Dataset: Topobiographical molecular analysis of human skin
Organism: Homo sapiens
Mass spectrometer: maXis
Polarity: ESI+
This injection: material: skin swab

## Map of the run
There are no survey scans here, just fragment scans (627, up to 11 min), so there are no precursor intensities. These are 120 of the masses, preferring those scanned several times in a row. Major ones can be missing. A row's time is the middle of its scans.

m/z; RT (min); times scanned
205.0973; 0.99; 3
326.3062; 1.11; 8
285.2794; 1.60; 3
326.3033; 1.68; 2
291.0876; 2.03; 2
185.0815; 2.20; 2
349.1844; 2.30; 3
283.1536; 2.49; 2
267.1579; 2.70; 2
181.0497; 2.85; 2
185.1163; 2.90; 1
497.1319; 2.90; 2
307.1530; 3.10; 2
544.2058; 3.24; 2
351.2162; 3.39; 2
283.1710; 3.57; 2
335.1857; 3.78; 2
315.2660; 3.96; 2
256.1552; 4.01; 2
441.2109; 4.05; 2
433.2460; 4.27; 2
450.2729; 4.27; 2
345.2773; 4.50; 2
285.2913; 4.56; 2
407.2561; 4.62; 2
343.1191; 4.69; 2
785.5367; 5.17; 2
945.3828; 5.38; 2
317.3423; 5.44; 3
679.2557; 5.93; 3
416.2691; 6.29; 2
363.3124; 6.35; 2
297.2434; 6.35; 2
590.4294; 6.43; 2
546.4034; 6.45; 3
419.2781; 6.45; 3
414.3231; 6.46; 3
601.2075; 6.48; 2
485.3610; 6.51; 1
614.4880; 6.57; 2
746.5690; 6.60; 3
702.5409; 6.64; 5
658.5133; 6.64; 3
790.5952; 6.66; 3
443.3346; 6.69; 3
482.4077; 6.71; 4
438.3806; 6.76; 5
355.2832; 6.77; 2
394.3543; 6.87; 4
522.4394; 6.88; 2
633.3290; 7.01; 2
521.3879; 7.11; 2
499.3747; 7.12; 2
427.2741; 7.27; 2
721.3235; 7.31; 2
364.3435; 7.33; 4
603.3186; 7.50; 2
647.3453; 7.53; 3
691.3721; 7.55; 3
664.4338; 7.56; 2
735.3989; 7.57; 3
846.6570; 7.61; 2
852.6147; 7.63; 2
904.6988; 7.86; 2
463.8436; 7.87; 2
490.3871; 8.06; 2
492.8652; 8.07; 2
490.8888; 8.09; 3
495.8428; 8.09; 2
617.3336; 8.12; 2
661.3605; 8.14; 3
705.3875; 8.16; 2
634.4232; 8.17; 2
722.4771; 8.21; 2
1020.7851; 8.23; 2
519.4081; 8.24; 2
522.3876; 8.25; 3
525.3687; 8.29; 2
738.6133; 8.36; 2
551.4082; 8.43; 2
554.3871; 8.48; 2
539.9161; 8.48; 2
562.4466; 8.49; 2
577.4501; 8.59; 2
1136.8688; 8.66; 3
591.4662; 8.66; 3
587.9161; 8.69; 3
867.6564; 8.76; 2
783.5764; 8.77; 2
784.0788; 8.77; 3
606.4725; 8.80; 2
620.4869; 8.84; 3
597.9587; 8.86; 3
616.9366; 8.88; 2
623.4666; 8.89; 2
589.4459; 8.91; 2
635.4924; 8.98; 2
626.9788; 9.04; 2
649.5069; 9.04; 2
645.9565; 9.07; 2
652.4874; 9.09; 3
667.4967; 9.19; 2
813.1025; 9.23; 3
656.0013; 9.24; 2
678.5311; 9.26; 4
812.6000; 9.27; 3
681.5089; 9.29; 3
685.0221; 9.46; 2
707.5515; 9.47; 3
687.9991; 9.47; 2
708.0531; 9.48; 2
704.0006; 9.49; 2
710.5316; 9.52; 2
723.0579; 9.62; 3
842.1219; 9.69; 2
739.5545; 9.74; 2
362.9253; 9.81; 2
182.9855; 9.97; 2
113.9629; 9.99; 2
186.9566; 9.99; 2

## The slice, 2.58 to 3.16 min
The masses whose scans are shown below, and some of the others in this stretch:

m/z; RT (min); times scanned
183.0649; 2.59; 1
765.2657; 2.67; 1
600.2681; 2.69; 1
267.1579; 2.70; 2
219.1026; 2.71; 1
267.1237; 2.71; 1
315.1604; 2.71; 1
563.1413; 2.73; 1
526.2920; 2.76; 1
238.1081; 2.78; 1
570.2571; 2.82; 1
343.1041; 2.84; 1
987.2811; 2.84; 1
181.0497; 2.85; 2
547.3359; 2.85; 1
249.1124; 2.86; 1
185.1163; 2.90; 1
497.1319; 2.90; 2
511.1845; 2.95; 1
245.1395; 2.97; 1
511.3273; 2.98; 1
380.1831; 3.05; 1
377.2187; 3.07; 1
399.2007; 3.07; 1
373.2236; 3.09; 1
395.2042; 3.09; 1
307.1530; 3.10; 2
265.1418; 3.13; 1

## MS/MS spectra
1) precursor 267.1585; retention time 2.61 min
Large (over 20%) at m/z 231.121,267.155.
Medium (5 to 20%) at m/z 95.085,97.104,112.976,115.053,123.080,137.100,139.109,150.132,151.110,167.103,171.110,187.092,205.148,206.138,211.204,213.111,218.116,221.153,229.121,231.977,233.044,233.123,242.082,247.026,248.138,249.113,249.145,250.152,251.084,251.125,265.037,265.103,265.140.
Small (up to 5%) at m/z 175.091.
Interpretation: Tentative composition C15H23O4+. This scan alone may not settle the call.

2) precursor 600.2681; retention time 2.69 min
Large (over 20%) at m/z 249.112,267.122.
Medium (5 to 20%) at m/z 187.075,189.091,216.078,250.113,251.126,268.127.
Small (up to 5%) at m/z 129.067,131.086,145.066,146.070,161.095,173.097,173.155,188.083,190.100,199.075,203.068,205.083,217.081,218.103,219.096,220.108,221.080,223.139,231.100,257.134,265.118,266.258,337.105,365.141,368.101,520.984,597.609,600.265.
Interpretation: [M+NH4]+ of C28H38O13; a weak lead is Lyoniresinol 9'-glucoside, COc1cc(C2c3c(cc(OC)c(O)c3OC)CC(CO)C2COC2OC(CO)C(O)C(O)C2O)cc(OC)c1O or something close to it. Estimated probability 0.54. Likely class: Lignan glycosides.
Peak assignments: 161.095: C11H13O+; 187.075: C12H11O2+; 189.091: C12H13O2+; 205.083: C12H13O3+; 216.078: C16H10N+; 249.112: C14H17O4+; 251.126: C14H19O4+; 267.122: C14H19O5+; 600.265: C28H42NO13+ (precursor)

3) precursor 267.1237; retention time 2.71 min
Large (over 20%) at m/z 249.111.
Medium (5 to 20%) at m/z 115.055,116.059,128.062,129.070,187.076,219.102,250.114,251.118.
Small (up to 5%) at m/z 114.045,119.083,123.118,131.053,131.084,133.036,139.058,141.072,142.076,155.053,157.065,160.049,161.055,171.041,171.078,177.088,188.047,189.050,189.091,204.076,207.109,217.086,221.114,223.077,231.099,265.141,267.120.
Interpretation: Tentative composition C14H19O5+. This scan alone may not settle the call. Estimated probability 0.53.
Peak assignments: 115.055: C9H7+ loss of C5H12O5; 129.070: C10H9+ loss of C4H10O5; 131.084: C10H11+ loss of C4H8O5; 187.076: C12H11O2+; 219.102: C13H15O3+ loss of CH4O2; 231.099: C14H15O3+ loss of 2 H2O; 249.111: C14H17O4+ loss of H2O; 267.120: C14H19O5+ (precursor)

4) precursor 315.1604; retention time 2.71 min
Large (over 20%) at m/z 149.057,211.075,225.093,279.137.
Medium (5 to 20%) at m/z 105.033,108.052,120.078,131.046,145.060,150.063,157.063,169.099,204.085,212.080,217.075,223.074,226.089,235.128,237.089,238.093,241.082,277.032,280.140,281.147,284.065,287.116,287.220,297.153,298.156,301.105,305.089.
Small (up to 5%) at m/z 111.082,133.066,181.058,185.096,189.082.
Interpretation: Tentative composition C19H23O4+. Estimated probability 0.80.
Peak assignments: 105.033: C7H5O+; 133.066: C9H9O+ loss of C10H14O3; 157.063: C11H9O+ loss of C8H14O3; 169.099: C13H13+ loss of C6H10O4; 185.096: C13H13O+ loss of C6H10O3; 211.075: C14H11O2+ loss of C5H12O2; 237.089: C16H13O2+; 241.082: C15H13O3+ loss of C4H10O; 279.137: C19H19O2+ loss of 2 H2O

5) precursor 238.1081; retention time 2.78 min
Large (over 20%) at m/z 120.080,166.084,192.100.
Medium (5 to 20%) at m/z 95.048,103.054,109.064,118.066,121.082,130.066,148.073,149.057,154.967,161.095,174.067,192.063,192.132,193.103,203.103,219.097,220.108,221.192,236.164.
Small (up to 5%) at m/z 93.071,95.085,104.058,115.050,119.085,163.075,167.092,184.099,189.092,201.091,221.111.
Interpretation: [M+H]+ of C12H15NO4; probably N-lactoyl-phenylalanine, CC(O)C(=O)NC(Cc1ccccc1)C(=O)O or a near isomer. Estimated probability 0.74. Likely class: Carboxylic acids and derivatives.
Structure candidates for C12H15NO4 [M+H]+, most likely first: N-lactoyl-phenylalanine, CC(O)C(=O)NC(Cc1ccccc1)C(=O)O 0.45; 2-[(2-methoxyacetyl)amino]-3-phenylpropanoic acid, COCC(=O)NC(Cc1ccccc1)C(=O)O 0.06; 2-(ethoxycarbonylamino)-3-phenylpropanoic acid, CCOC(=O)NC(Cc1ccccc1)C(=O)O 0.06; not listed 0.43
Peak assignments: 95.048: C6H7O+ loss of C6H9NO3; 95.085: C7H11+ loss of C5H5NO4; 103.054: C8H7+ loss of C4H9NO4; 109.064: C7H9O+ loss of C5H7NO3; 118.066: C8H8N+ loss of C4H8O4; 119.085: C9H11+ loss of C3H5NO4; 120.080: C8H10N+ loss of C4H6O4; 130.066: C9H8N+ loss of C3H8O4; 148.073: C9H10NO+ loss of C3H6O3; 161.095: C11H13O+ loss of CH3NO3; 163.075: C10H11O2+ loss of C2H5NO2; 166.084: C9H12NO2+ loss of C3H4O2; 192.063: C10H10NO3+ loss of C2H6O; 192.100: C11H14NO2+ loss of CH2O2

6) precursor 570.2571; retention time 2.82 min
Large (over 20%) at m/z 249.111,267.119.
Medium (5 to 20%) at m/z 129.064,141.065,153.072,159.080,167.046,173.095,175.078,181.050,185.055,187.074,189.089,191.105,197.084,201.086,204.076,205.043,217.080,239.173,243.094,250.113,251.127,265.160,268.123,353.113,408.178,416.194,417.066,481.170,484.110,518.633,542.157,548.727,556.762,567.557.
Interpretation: Ion C27H40NO12+, likely [M+NH4]+ of C27H36O12; structure open. Estimated probability 0.83.
Structure candidates for C27H36O12 [M+NH4]+, most likely first: Lyoniside, COc1cc(C2c3c(cc(OC)c(O)c3OC)CC(CO)C2COC2OCC(O)C(O)C2O)cc(OC)c1O 0.09; COc1cc(C2c3c(cc(OC)c(OC4OCC(O)C(O)C4O)c3OC)CC(CO)C2CO)cc(OC)c1O 0.06; COc1cc(C2c3c(cc(OC)c(O)c3OC)CC(CO)C2COC2OC(CO)C(O)C2O)cc(OC)c1O 0.05; not listed 0.80
Peak assignments: 159.080: C11H11O+; 167.046: C12H7O+; 173.095: C12H13O+; 181.050: C9H9O4+; 187.074: C12H11O2+; 189.089: C12H13O2+; 191.105: C12H15O2+; 249.111: C14H17O4+; 251.127: C14H19O4+; 267.119: C14H19O5+; 408.178: C24H26NO5+; 416.194: C19H30NO9+ loss of C8H10O3; 481.170: C23H29O11+ loss of C4H11NO

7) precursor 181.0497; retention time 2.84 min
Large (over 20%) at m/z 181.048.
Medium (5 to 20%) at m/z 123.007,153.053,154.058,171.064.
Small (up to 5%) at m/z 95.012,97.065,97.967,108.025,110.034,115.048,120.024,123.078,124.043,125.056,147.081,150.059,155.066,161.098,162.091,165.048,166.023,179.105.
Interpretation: Tentative composition C9H9O4+.

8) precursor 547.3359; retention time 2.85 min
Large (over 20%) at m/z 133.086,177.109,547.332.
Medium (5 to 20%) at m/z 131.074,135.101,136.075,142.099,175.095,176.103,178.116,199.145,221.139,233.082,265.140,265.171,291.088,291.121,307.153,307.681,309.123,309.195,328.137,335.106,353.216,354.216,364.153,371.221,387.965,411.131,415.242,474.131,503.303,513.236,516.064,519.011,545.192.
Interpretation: [M+H]+ of C24H50O13; best candidate, uncertain: dodecaethylene glycol, OCCOCCOCCOCCOCCOCCOCCOCCOCCOCCOCCOCCO. Estimated probability 0.63.
Structure candidates for C24H50O13 [M+H]+, most likely first: dodecaethylene glycol, OCCOCCOCCOCCOCCOCCOCCOCCOCCOCCOCCOCCO 0.63; not listed 0.37
Peak assignments: 133.086: C6H13O3+; 135.101: C6H15O3+; 175.095: C8H15O4+; 177.109: C8H17O4+; 199.145: C15H19+; 221.139: C10H21O5+; 233.082: C13H13O4+; 265.140: C15H21O4+; 291.088: C8H19O11+; 291.121: C16H19O5+; 353.216: C16H33O8+ loss of C8H18O5; 503.303: C22H47O12+ loss of C2H4O; 547.332: C24H51O13+ (precursor)

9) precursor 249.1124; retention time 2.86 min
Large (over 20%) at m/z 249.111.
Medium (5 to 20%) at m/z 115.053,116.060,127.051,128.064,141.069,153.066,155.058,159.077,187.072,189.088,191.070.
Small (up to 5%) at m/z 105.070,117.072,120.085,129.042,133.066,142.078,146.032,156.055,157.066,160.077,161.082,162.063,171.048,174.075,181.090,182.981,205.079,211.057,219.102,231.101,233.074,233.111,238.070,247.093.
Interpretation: Tentative composition C14H17O4+.

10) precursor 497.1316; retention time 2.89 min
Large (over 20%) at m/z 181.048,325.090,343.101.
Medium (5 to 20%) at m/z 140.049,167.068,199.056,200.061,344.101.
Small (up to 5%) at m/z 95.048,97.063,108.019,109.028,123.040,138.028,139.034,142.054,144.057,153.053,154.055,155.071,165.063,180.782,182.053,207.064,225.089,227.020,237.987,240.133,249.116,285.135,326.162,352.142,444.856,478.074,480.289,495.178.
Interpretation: Ion C22H25O13+, likely [M+H]+ of C22H24O13; structure open. Estimated probability 0.72.
Structure candidates for C22H24O13 [M+H]+, most likely first: COc1cc(C(=O)OCC2OC(Oc3cc(C(=O)O)ccc3O)C(O)C(O)C2O)cc(OC)c1O 0.11; COc1cc(C(=O)OCC2OC(Oc3ccc(O)c(C(=O)O)c3)C(O)C(O)C2O)cc(OC)c1O 0.11; COc1cc(C(=O)OCC2OC(Oc3ccc(C(=O)O)cc3O)C(O)C(O)C2O)cc(OC)c1O (in silico) 0.04; not listed 0.74
Peak assignments: 95.048: C6H7O+; 153.053: C8H9O3+; 155.071: C8H11O3+; 167.068: C9H11O3+; 181.048: C9H9O4+; 325.090: C15H17O8+ loss of C7H8O5; 343.101: C15H19O9+ loss of C7H6O4

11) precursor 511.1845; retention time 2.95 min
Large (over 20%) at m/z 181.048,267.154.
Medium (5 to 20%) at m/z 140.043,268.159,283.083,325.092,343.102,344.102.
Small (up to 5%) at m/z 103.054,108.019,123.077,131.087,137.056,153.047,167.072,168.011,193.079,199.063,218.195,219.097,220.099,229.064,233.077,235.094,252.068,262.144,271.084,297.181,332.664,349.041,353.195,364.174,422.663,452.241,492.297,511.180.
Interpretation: Ion C24H31O12+, likely [M+H]+ of C24H30O12; structure open. Some main peaks are unassigned, so the spectrum may be mixed.

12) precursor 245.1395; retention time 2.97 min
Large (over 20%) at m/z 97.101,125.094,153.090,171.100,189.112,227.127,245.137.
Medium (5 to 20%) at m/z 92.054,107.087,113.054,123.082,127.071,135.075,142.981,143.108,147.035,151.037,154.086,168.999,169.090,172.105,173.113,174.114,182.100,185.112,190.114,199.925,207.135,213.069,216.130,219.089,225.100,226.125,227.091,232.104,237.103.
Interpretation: A weak lead: MG 9:1;O2, C12H22O6, [M+H-H2O]+.

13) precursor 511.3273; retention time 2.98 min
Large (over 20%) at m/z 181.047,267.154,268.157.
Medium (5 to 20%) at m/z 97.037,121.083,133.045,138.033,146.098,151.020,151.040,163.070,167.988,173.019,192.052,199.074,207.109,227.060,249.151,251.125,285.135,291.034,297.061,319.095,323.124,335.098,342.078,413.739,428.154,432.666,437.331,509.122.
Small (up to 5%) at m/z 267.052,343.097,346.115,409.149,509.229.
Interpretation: Composition C26H48NaO8+; not identified further. This scan alone may not settle the call. Estimated probability 0.90.
Peak assignments: 151.040: C8H7O3+; 163.070: C8H12NaO2+; 199.074: C13H11O2+; 267.154: C13H24NaO4+; 285.135: C14H21O6+

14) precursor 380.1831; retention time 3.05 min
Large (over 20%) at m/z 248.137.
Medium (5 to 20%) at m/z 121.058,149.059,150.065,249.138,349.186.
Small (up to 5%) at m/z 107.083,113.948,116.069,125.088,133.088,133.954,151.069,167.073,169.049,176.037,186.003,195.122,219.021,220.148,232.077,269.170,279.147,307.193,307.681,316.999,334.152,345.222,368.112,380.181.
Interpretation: [M+H]+ of C18H25N3O6, probably CCCCCC(=O)Cc1cnc2ccn(C3OC(CO)C(O)C3O)c(=O)n12. Estimated probability 0.72. Likely class: Pyrimidine nucleosides.
Structure candidates for C18H25N3O6 [M+H]+, most likely first: CCCCCC(=O)Cc1cnc2ccn(C3OC(CO)C(O)C3O)c(=O)n12 0.72; not listed 0.28
Peak assignments: 149.059: C9H9O2+; 150.065: C7H8N3O+; 248.137: C13H18N3O2+ loss of C5H8O4; 380.181: C18H26N3O6+ (precursor)

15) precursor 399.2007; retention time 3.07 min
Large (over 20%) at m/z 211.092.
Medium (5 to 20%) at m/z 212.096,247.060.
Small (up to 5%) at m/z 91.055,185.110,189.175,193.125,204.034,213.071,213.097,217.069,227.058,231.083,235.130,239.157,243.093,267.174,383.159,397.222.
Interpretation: Tentative composition C18H32NaO8+. This ion alone may not settle the call. Estimated probability 0.74.
Peak assignments: 211.092: C9H16NaO4+ loss of C9H16O4

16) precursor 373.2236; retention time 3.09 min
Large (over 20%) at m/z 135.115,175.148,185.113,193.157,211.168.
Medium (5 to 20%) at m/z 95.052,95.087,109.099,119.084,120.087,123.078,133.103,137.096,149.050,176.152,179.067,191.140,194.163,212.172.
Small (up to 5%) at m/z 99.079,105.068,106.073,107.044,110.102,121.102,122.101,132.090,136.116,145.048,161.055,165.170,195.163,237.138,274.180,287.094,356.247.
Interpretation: [M+H]+ of C19H32O7; a weak lead is CC1=C(CCC(C)OC2OC(CO)C(O)C(O)C2O)C(C)(C)CC(=O)C1 or something close to it. Estimated probability 0.53. Likely class: Fatty Acyls.
Peak assignments: 95.087: C7H11+; 99.079: C6H11O+; 105.068: C8H9+; 109.099: C8H13+; 119.084: C9H11+; 121.102: C9H13+; 135.115: C10H15+; 137.096: C9H13O+; 145.048: C6H9O4+; 175.148: C13H19+ loss of C6H14O7; 191.140: C13H19O+ loss of C6H14O6; 193.157: C13H21O+ loss of C6H12O6; 211.168: C13H23O2+ loss of C6H10O5

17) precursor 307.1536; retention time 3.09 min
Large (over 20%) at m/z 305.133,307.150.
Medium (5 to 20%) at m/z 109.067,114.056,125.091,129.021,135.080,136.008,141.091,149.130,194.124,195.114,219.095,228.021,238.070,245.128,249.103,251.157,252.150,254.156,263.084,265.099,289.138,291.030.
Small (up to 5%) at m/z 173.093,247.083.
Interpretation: Tentative composition C15H24NaO5+. This ion alone may not settle the call.

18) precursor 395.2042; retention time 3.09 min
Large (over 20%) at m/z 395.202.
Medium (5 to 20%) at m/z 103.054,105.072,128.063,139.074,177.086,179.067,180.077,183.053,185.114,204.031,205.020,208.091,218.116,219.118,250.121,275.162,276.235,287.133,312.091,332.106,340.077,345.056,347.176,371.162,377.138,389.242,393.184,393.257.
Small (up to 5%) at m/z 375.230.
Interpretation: Comes out with scan 16, and together they fit one molecule, C19H32O7, as [M+H]+ there and [M+Na]+ here. The ion is then C19H32NaO7+.

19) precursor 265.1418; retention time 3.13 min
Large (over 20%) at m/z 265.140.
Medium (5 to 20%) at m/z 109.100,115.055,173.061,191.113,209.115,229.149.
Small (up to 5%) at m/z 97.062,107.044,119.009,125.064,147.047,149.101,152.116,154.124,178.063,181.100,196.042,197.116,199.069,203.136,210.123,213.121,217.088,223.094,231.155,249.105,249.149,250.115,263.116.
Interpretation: Tentative composition C15H21O4+. This scan alone may not settle the call.

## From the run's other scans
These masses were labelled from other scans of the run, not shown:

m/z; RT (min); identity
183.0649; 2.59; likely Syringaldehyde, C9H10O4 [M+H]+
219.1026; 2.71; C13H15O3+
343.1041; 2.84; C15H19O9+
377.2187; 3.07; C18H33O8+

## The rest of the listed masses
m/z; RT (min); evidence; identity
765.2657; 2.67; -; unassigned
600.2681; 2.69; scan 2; tentatively Lyoniresinol 9'-glucoside or an isomer, C28H38O13 [M+NH4]+
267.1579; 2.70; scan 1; tentatively C15H23O4+
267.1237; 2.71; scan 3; tentatively C14H19O5+
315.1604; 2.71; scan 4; tentatively C19H23O4+
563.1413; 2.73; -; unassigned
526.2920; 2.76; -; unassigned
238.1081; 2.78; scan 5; likely N-lactoyl-phenylalanine or an isomer, C12H15NO4 [M+H]+
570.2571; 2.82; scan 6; probably C27H36O12 [M+NH4]+
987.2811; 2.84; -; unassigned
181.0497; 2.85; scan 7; tentatively C9H9O4+
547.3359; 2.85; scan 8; tentatively dodecaethylene glycol, C24H50O13 [M+H]+, usually a lab contaminant
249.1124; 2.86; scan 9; tentatively C14H17O4+
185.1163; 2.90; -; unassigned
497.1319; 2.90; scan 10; probably C22H24O13 [M+H]+
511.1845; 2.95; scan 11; probably C24H30O12 [M+H]+ (the spectrum may be mixed)
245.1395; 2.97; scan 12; tentatively MG 9:1;O2, C12H22O6 [M+H-H2O]+
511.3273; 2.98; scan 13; probably C26H48NaO8+
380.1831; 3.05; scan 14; likely CCCCCC(=O)Cc1cnc2ccn(C3OC(CO)C(O)C3O)c(=O)n12, C18H25N3O6 [M+H]+
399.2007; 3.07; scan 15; tentatively C18H32NaO8+
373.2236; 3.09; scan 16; tentatively CC1=C(CCC(C)OC2OC(CO)C(O)C(O)C2O)C(C)(C)CC(=O)C1 or an isomer, C19H32O7 [M+H]+
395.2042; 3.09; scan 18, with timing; probably [M+Na]+ of the molecule that gives 373.2236 (C19H32O7)
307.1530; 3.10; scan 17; tentatively C15H24NaO5+
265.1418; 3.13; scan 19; tentatively C15H21O4+

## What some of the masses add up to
- At 3.09 min, 2 masses probably come from one molecule, tentatively CC1=C(CCC(C)OC2OC(CO)C(O)C(O)C2O)C(C)(C)CC(=O)C1 or an isomer (C19H32O7): 373.2236 [M+H]+ and 395.2042 [M+Na]+.